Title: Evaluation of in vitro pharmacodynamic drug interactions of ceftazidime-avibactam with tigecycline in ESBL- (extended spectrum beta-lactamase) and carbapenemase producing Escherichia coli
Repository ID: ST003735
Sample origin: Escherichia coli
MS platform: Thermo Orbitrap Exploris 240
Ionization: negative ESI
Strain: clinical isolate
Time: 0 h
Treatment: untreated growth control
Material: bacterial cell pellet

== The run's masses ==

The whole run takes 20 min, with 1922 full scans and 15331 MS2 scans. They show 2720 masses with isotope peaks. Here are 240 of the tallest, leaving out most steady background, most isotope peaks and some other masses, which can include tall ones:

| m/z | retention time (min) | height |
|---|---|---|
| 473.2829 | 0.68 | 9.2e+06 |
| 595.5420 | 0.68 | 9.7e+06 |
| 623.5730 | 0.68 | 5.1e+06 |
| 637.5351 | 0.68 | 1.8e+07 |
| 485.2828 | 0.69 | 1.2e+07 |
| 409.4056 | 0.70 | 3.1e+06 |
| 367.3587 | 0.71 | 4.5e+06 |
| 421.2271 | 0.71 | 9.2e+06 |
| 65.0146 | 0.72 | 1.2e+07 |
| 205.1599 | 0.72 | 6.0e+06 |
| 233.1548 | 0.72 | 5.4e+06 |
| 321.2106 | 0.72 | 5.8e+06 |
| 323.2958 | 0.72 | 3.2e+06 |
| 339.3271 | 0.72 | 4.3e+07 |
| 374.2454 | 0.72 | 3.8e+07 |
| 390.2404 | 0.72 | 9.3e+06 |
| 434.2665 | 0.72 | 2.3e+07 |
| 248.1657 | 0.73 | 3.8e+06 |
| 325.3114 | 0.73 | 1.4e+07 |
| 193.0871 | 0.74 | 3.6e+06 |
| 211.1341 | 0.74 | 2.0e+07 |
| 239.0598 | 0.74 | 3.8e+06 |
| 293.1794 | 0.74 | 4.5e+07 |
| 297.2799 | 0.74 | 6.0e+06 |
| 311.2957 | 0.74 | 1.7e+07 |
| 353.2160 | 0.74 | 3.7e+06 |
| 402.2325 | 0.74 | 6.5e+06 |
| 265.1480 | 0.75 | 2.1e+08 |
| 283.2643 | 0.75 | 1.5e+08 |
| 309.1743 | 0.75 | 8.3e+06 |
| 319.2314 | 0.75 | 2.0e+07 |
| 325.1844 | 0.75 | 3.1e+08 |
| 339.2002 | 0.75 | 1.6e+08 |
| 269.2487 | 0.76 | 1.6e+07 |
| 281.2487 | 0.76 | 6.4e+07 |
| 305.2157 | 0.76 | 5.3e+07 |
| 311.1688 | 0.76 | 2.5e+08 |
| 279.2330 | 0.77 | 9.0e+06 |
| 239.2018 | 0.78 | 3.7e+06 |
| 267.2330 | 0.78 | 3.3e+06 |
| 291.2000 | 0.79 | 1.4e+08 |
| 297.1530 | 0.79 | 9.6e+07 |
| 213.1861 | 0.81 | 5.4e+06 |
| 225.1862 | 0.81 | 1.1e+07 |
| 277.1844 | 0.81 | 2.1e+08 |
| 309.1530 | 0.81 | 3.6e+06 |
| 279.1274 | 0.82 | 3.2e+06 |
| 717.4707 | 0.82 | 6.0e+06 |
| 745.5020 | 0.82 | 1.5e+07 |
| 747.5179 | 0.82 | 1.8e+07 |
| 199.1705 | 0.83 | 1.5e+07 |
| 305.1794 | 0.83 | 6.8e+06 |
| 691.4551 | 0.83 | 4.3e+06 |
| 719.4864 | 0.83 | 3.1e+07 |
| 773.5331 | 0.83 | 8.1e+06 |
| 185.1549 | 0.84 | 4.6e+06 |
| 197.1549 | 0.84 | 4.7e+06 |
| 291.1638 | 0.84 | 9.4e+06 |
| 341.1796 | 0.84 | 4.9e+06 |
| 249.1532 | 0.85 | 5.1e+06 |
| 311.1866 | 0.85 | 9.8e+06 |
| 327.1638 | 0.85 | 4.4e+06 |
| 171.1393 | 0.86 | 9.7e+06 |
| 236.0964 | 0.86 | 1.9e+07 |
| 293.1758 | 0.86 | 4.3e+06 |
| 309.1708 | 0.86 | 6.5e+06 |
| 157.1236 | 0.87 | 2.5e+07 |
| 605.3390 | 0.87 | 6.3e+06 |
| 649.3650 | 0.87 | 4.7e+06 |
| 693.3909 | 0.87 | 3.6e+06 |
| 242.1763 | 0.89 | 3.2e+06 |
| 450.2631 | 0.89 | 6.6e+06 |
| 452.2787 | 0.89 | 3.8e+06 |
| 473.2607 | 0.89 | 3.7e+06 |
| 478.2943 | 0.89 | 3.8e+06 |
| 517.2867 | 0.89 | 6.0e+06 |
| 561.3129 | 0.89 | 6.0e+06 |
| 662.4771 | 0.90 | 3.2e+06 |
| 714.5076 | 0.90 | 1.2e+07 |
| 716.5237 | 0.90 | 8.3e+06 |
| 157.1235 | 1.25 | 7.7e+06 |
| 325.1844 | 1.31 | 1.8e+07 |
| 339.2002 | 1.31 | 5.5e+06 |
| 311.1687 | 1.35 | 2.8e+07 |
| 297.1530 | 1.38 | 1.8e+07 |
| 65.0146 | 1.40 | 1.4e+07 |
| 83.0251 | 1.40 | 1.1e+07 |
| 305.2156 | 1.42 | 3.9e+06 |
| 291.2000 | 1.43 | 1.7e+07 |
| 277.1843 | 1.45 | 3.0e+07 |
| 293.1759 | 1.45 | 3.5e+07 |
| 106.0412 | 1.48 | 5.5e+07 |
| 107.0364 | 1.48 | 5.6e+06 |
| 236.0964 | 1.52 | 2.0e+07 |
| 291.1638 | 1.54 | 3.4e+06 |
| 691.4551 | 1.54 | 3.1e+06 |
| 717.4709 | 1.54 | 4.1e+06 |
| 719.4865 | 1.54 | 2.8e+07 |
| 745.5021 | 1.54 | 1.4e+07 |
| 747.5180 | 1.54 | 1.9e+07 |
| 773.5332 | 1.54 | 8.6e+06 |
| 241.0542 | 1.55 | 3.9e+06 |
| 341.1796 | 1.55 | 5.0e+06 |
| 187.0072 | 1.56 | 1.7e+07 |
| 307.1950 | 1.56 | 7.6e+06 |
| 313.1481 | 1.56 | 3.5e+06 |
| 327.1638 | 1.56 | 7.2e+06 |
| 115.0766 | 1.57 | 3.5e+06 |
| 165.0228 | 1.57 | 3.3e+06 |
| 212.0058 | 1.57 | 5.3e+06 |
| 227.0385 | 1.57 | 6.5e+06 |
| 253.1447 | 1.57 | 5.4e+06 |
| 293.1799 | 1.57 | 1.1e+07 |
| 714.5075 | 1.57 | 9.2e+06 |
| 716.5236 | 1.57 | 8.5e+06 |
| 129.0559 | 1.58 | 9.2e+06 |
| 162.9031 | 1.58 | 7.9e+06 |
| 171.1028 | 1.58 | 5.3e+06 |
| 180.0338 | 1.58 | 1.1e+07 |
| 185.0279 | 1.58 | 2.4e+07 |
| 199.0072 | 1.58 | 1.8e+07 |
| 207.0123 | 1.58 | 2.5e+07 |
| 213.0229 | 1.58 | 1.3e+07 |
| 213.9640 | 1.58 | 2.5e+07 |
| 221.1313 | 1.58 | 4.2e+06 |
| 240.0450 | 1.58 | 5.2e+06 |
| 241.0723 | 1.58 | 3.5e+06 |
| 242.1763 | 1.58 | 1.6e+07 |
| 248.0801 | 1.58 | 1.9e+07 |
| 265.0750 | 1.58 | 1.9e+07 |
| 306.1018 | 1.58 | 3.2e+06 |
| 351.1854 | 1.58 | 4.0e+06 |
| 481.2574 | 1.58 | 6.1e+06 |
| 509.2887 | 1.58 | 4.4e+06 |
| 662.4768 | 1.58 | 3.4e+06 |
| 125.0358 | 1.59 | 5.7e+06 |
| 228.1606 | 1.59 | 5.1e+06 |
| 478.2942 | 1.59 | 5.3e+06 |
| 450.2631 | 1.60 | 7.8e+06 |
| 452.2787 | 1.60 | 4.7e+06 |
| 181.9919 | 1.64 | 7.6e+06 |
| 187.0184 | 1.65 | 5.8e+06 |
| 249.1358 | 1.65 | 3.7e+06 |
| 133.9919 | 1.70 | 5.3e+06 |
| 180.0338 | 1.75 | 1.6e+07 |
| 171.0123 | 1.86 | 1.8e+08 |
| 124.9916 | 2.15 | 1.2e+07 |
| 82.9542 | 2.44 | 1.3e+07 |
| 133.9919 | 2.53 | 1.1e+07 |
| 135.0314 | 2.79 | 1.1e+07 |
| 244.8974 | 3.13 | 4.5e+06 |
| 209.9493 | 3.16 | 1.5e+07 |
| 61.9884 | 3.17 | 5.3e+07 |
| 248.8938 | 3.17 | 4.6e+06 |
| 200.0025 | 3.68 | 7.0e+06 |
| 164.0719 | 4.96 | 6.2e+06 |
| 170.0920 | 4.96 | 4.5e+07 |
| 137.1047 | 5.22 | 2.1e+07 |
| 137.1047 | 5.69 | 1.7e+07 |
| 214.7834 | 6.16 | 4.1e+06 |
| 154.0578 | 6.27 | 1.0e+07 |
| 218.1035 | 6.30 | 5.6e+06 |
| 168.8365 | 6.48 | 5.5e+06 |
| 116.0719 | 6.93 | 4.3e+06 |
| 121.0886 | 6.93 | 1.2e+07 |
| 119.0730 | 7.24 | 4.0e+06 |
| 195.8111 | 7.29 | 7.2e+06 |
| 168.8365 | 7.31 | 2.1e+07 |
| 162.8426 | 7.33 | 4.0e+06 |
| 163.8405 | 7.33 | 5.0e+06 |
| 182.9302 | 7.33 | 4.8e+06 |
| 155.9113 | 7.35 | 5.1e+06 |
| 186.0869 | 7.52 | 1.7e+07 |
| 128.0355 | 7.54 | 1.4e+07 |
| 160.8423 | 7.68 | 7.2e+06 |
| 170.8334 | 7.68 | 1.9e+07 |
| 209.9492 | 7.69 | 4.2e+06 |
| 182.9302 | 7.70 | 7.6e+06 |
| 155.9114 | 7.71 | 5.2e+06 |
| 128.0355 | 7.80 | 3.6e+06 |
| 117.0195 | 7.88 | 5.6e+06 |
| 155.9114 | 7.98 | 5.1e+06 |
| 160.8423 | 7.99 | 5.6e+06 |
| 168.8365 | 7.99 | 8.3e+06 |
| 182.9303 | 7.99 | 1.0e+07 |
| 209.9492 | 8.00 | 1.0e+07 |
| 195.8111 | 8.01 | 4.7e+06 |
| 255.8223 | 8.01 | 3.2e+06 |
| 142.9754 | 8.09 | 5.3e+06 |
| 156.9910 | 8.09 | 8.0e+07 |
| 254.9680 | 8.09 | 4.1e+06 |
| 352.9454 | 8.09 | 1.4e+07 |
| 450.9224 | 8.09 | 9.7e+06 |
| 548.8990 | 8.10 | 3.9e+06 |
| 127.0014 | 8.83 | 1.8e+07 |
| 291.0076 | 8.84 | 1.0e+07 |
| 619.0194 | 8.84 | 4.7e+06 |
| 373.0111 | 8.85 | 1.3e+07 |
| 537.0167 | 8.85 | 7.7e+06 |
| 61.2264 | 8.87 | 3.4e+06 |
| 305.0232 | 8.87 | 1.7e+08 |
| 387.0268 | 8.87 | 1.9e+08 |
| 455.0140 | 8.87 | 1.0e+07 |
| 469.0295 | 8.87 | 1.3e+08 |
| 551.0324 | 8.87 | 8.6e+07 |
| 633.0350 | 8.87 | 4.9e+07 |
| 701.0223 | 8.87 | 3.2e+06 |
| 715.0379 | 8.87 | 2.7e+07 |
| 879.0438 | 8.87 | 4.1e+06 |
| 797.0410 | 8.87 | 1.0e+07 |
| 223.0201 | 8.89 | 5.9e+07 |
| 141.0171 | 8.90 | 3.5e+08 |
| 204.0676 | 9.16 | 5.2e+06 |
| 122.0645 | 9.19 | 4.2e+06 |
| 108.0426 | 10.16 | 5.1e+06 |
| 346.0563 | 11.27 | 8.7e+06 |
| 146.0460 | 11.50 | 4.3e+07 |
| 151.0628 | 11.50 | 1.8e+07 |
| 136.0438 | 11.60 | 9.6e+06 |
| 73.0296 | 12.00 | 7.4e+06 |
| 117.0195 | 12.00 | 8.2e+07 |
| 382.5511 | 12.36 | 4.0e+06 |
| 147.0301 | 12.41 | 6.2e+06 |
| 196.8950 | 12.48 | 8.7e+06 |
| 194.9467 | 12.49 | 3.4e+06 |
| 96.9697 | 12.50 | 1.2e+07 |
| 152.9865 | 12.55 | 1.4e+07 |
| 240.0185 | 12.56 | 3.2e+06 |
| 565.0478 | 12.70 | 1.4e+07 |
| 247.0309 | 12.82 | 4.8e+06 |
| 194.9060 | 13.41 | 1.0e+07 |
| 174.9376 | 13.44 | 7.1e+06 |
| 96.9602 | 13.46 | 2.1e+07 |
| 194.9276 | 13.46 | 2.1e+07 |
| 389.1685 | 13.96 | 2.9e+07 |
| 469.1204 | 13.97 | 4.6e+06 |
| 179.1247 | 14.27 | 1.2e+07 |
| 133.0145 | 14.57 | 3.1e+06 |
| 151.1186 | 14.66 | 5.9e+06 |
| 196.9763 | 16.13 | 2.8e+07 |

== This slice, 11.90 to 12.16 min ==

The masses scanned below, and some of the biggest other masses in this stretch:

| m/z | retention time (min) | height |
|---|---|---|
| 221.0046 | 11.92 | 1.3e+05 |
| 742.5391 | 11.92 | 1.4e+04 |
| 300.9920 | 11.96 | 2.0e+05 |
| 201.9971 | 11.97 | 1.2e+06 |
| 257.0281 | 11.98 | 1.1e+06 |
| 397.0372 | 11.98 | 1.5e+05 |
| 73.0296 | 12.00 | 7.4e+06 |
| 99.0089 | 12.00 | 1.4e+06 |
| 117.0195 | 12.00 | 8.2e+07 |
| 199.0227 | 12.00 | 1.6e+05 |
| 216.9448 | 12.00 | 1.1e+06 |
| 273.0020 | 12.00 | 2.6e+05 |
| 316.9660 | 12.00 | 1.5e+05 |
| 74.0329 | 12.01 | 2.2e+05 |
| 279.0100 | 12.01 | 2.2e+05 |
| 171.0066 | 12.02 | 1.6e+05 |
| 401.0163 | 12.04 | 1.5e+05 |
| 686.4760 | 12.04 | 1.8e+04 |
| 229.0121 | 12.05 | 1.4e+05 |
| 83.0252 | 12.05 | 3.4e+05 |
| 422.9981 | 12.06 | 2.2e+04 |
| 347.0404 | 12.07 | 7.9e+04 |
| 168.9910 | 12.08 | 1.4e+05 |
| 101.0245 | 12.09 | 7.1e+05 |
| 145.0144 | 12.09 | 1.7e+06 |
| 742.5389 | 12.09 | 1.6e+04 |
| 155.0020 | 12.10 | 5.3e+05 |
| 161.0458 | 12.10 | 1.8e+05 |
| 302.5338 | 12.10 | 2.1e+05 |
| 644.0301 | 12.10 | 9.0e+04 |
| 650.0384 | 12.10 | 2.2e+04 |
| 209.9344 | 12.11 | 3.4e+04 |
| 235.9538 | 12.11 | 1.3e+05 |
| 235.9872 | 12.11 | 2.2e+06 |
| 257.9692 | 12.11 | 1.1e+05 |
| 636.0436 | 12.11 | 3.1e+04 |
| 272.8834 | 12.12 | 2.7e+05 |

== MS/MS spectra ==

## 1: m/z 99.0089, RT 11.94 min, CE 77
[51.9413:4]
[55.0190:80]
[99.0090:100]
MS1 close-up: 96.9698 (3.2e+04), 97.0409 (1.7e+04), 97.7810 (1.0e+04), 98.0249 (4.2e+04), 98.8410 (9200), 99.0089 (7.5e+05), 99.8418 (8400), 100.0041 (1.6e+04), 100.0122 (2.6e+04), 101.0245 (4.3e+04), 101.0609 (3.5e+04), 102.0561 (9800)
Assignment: Likely formula C4H4O3 ([M-H]-, ion C4H3O3-). This scan alone may not settle the call.
Possible structures for C4H4O3 [M-H]- (probability):
Succinic anhydride, O=C1CCC(=O)O1 (0.31)
something else (0.69)
Peak formulas, by exact mass:
m/z 55.0190 C3H3O- (loss of CO2)
m/z 99.0090 precursor

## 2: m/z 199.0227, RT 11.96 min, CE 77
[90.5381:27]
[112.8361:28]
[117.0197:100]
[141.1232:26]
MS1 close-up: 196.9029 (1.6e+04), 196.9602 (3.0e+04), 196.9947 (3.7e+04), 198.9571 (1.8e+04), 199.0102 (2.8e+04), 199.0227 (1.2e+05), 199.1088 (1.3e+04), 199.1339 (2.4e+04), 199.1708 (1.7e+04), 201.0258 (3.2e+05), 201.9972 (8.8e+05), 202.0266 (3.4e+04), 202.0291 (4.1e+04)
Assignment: Best ion formula, uncertain: C6H8NaO6-. This ion alone may not settle the call.
Peak formulas, by exact mass:
m/z 117.0197 C4H5O4- (loss of C2H3NaO2)

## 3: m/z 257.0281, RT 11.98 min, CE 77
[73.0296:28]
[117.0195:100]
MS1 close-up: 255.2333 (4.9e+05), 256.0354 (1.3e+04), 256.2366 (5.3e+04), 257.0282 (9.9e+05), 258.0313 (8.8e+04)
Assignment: Unknown.

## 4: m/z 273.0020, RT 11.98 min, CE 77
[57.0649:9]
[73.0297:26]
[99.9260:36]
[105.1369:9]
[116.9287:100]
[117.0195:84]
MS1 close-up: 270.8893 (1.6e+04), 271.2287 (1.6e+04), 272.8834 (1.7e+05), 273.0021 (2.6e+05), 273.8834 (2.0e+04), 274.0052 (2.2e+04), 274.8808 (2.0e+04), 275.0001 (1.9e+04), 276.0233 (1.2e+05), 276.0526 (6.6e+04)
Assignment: Unknown.

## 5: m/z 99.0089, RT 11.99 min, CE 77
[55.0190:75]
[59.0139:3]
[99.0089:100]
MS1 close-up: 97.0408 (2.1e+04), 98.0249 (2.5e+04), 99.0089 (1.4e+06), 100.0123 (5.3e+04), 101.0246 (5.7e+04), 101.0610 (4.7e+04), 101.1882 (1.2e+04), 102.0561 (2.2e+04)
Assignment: Likely formula C4H4O3 ([M-H]-, ion C4H3O3-).
Possible structures for C4H4O3 [M-H]- (probability):
Succinic anhydride, O=C1CCC(=O)O1 (0.31)
2-hydroxybuta-2,3-dienoic acid, C=C=C(O)C(=O)O (0.06)
4-oxobut-3-enoic acid, O=C=CCC(=O)O (0.04)
3-methyloxirene-2-carboxylic acid, CC1=C(C(=O)O)O1 (0.04)
something else (0.55)
Peak formulas, by exact mass:
m/z 55.0190 C3H3O- (loss of CO2)
m/z 99.0089 precursor

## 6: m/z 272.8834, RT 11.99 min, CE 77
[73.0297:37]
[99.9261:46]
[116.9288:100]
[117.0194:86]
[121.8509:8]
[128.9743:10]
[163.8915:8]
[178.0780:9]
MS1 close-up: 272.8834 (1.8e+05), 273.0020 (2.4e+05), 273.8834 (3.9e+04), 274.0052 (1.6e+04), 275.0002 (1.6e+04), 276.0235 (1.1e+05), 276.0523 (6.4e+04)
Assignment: Reads as inorganic or metal-containing ion. The spectrum may be mixed.

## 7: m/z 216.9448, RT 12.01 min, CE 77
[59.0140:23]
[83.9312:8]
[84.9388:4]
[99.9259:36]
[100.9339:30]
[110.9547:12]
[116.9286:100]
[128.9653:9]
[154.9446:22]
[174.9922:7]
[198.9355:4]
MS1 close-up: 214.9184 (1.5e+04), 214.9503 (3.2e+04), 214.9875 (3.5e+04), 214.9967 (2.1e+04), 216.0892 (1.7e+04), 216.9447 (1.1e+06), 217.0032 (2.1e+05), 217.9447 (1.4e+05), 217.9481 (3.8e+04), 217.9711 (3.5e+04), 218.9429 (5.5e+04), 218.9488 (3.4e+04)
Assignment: Reads as inorganic or metal-containing ion.

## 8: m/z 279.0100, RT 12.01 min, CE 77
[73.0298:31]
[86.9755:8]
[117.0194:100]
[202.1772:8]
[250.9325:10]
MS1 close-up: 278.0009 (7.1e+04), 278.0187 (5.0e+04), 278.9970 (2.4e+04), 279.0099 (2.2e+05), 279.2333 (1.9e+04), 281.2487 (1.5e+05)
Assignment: No annotation.

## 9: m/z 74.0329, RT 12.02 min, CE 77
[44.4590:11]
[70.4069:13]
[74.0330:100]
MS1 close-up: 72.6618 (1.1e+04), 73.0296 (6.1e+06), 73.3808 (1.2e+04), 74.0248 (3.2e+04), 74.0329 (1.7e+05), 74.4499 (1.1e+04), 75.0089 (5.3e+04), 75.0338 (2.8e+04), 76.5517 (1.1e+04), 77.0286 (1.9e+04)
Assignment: Best ion formula, uncertain: C3H5O2-. The selected precursor is its M+1 isotope peak.

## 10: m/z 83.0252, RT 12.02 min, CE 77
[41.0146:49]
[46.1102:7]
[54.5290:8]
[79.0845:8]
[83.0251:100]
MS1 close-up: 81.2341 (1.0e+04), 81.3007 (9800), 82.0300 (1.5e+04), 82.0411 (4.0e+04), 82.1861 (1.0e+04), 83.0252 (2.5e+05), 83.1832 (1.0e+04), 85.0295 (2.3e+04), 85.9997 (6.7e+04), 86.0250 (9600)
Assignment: Ion formula C3H3N2O-; adduct and structure open.

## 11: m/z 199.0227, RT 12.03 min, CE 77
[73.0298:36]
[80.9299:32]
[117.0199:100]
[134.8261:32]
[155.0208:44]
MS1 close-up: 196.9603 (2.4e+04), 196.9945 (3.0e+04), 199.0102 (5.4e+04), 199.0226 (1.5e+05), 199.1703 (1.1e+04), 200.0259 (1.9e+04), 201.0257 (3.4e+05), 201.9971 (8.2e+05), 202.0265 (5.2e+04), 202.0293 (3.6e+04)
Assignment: Best ion formula, uncertain: C6H8NaO6-. This ion alone may not settle the call.
Peak formulas, by exact mass:
m/z 73.0298 C3H5O2-
m/z 117.0199 C4H5O4- (loss of C2H3NaO2)

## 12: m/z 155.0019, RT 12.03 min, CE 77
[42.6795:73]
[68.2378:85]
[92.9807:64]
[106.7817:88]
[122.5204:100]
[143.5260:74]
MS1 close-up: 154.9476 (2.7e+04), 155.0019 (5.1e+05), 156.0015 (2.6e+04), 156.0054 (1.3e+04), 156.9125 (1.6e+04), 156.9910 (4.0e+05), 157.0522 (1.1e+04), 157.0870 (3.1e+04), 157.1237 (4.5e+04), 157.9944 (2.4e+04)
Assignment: Best ion formula, uncertain: C3H7O5S-. This scan alone may not settle the call. Much of the strong signal is not assigned to this ion.

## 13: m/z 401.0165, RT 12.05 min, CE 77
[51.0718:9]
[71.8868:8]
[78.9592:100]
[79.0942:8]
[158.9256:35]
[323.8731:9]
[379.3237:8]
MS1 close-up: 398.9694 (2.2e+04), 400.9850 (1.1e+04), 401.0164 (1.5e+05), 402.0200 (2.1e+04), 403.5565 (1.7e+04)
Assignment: [M-H]- of C10H16N2O11P2; best candidate, uncertain: TDP, Cc1cn(C2CC(O)C(COP(=O)(O)OP(=O)(O)O)O2)c(=O)[nH]c1=O. This scan alone may not settle the call.
Possible structures for C10H16N2O11P2 [M-H]- (probability):
TDP, Cc1cn(C2CC(O)C(COP(=O)(O)OP(=O)(O)O)O2)c(=O)[nH]c1=O (0.57)
Thymidine-3',5'-diphosphate, Cc1cn(C2CC(OP(=O)(O)O)C(COP(=O)(O)O)O2)c(=O)[nH]c1=O (0.14)
Cc1cn(C2CC(OP(=O)(O)OP(=O)(O)O)C(CO)O2)c(=O)[nH]c1=O (0.11)
something else (0.18)
Peak formulas, by exact mass:
m/z 78.9592 O3P-

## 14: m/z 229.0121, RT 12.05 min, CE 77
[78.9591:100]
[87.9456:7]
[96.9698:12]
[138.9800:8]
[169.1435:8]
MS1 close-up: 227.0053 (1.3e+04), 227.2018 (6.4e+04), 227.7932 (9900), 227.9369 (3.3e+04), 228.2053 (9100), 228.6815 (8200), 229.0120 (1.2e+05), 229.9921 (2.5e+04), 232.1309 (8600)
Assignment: Likely formula C5H11O8P ([M-H]-, ion C5H10O8P-).
Possible structures for C5H11O8P [M-H]- (probability):
Ribulose 5-phosphate, O=C(CO)C(O)C(O)COP(=O)(O)O (0.16)
Ribose 5-phosphate, O=P(O)(O)OCC1OC(O)C(O)C1O (0.09)
ribose 1-phosphate, O=P(O)(O)OC1OC(CO)C(O)C1O (0.05)
something else (0.70)
Peak formulas, by exact mass:
m/z 78.9591 O3P-
m/z 96.9698 H2O4P-
m/z 138.9800 C2H4O5P- (loss of C3H6O3)

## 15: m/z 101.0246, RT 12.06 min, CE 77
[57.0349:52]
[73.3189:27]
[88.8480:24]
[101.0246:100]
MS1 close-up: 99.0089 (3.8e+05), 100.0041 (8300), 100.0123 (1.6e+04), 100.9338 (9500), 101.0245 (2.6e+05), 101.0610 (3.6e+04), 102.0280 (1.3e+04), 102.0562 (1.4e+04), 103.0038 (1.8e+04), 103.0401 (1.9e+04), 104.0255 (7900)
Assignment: Likely formula C4H6O3 ([M-H]-, ion C4H5O3-). This scan alone may not settle the call.
Possible structures for C4H6O3 [M-H]- (probability):
Acetoacetic acid, CC(=O)CC(=O)O (0.27)
Succinic acid semialdehyde, O=CCCC(=O)O (0.06)
T-HCA, O=C(O)C=CCO (0.06)
something else (0.61)
Peak formulas, by exact mass:
m/z 57.0349 C3H5O- (loss of CO2)
m/z 101.0246 precursor

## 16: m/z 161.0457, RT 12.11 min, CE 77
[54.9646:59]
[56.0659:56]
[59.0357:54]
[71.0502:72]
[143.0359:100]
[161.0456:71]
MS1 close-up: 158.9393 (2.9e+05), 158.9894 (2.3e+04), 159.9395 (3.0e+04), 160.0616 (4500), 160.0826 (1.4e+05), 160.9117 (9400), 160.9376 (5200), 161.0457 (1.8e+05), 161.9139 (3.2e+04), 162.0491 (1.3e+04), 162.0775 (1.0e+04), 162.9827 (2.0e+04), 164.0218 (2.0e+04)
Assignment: Elutes with scan 15, and the two masses fit one molecule, C4H6O3, as [M-H]- there and [M+CH3COO]- here. The ion is then C6H9O5-.
Peak formulas, by exact mass:
m/z 71.0502 C4H7O- (loss of C2H2O4)
m/z 143.0359 C6H7O4- (loss of H2O)
m/z 161.0456 precursor

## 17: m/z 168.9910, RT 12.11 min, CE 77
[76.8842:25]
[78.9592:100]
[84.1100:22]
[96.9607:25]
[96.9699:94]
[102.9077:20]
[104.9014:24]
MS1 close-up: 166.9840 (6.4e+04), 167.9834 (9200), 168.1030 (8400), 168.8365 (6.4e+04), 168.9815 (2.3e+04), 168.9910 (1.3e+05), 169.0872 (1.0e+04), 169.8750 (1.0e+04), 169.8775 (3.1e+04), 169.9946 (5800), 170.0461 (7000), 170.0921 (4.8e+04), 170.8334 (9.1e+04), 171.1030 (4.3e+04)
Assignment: [M-H]- of C3H7O6P; best candidate, uncertain: Dihydroxyacetone phosphate, O=C(CO)COP(=O)(O)O.
Possible structures for C3H7O6P [M-H]- (probability):
Dihydroxyacetone phosphate, O=C(CO)COP(=O)(O)O (0.53)
Glyceraldehyde 3-phosphate, O=CC(O)COP(=O)(O)O (0.16)
2-phosphonooxypropanoic acid, CC(OP(=O)(O)O)C(=O)O (0.05)
something else (0.26)
Peak formulas, by exact mass:
m/z 78.9592 O3P- (loss of C3H6O3)
m/z 96.9699 H2O4P- (loss of C3H4O2)

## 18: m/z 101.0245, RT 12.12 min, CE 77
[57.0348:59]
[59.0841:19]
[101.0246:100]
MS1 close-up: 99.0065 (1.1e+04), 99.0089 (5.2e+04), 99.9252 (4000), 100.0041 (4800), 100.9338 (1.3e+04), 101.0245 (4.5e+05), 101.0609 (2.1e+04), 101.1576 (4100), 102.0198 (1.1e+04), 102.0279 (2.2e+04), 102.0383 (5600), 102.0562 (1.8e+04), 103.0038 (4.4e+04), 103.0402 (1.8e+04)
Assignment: Likely formula C4H6O3 ([M-H]-, ion C4H5O3-).
Possible structures for C4H6O3 [M-H]- (probability):
Acetoacetic acid, CC(=O)CC(=O)O (0.15)
Succinic acid semialdehyde, O=CCCC(=O)O (0.07)
3-hydroxy-2-methylprop-2-enoic acid, CC(=CO)C(=O)O (0.06)
2-hydroxy-2-butenoic acid, CC=C(O)C(=O)O (0.04)
something else (0.68)
Peak formulas, by exact mass:
m/z 57.0348 C3H5O- (loss of CO2)
m/z 101.0246 precursor

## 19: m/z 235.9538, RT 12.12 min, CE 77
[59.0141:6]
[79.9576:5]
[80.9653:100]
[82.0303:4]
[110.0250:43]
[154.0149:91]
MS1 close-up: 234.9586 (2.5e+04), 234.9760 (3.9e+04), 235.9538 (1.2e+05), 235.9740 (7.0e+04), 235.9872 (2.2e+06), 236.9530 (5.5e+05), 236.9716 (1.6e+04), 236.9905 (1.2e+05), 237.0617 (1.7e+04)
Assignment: No confident match or formula. The spectrum may be mixed.

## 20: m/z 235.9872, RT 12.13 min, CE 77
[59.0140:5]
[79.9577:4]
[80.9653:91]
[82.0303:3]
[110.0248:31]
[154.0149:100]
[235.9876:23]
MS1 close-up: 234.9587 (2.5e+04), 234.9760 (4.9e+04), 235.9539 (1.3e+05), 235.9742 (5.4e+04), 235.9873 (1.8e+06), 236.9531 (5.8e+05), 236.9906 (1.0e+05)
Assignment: Ion formula C6H6NO7S-; adduct and structure open.
Peak formulas, by exact mass:
m/z 59.0140 C2H3O2-
m/z 80.9653 HO3S-
m/z 110.0248 C5H4NO2-
m/z 154.0149 C6H4NO4- (loss of H2O3S)
m/z 235.9876 precursor

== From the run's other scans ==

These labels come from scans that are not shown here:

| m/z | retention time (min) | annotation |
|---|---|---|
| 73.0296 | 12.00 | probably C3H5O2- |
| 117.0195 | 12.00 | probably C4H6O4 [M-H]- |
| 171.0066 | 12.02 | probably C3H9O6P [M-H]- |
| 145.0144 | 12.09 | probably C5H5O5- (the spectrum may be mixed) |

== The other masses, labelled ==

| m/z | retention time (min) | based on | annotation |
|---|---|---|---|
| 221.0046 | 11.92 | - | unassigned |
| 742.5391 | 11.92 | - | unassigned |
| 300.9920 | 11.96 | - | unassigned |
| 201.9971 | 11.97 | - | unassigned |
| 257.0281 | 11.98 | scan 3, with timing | probably [2M+Na-2H]- of the molecule that gives 117.0195 (C4H6O4) |
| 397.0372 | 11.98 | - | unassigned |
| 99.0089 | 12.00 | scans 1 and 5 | probably C4H4O3 [M-H]- |
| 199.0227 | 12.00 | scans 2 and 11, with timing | probably [M-H+CH3COONa]- of the molecule that gives 117.0195 (C4H6O4) |
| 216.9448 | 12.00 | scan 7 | probably an inorganic or metal-containing ion |
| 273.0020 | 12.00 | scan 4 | unassigned |
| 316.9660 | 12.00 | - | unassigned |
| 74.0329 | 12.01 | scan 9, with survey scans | probably an isotope peak of 73.0296 |
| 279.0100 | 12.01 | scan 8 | unassigned |
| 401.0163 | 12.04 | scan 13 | tentatively TDP, C10H16N2O11P2 [M-H]- |
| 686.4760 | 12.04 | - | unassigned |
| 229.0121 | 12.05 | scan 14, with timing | probably [M+CH3COO]- of the molecule that gives 168.9910 (tentatively Dihydroxyacetone phosphate) |
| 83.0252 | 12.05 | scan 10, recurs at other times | C3H3N2O- (perhaps background, or a peak's tail) |
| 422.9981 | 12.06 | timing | probably [M+Na-2H]- of the molecule that gives 401.0163 (tentatively TDP) |
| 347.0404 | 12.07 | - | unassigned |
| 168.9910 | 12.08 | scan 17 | tentatively Dihydroxyacetone phosphate, C3H7O6P [M-H]- |
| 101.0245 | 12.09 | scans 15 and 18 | probably C4H6O3 [M-H]- |
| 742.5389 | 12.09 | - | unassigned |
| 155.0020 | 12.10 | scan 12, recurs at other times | tentatively C3H7O5S- (the spectrum may be mixed) (perhaps background, or a peak's tail) |
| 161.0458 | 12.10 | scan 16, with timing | probably [M+CH3COO]- of the molecule that gives 101.0245 (C4H6O3) |
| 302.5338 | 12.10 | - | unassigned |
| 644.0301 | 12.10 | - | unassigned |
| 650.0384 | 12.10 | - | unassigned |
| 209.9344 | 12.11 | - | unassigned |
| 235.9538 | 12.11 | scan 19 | unassigned |
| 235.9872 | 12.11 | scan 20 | C6H6NO7S- |
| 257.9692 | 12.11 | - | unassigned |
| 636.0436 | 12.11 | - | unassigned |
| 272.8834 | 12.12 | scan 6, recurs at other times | probably an inorganic or metal-containing ion (perhaps background, or a peak's tail) |

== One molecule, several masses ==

- At 12.00 min, 3 masses probably come from one molecule, C4H6O4: 117.0195 [M-H]-, 199.0227 [M-H+CH3COONa]- and 257.0281 [2M+Na-2H]-.
- At 12.04 min, 2 masses probably come from one molecule, tentatively TDP (C10H16N2O11P2): 401.0163 [M-H]- and 422.9981 [M+Na-2H]-.
- At 12.08 min, 2 masses probably come from one molecule, tentatively Dihydroxyacetone phosphate (C3H7O6P): 168.9910 [M-H]- and 229.0121 [M+CH3COO]-.
- At 12.09 min, 2 masses probably come from one molecule, C4H6O3: 101.0245 [M-H]- and 161.0458 [M+CH3COO]-.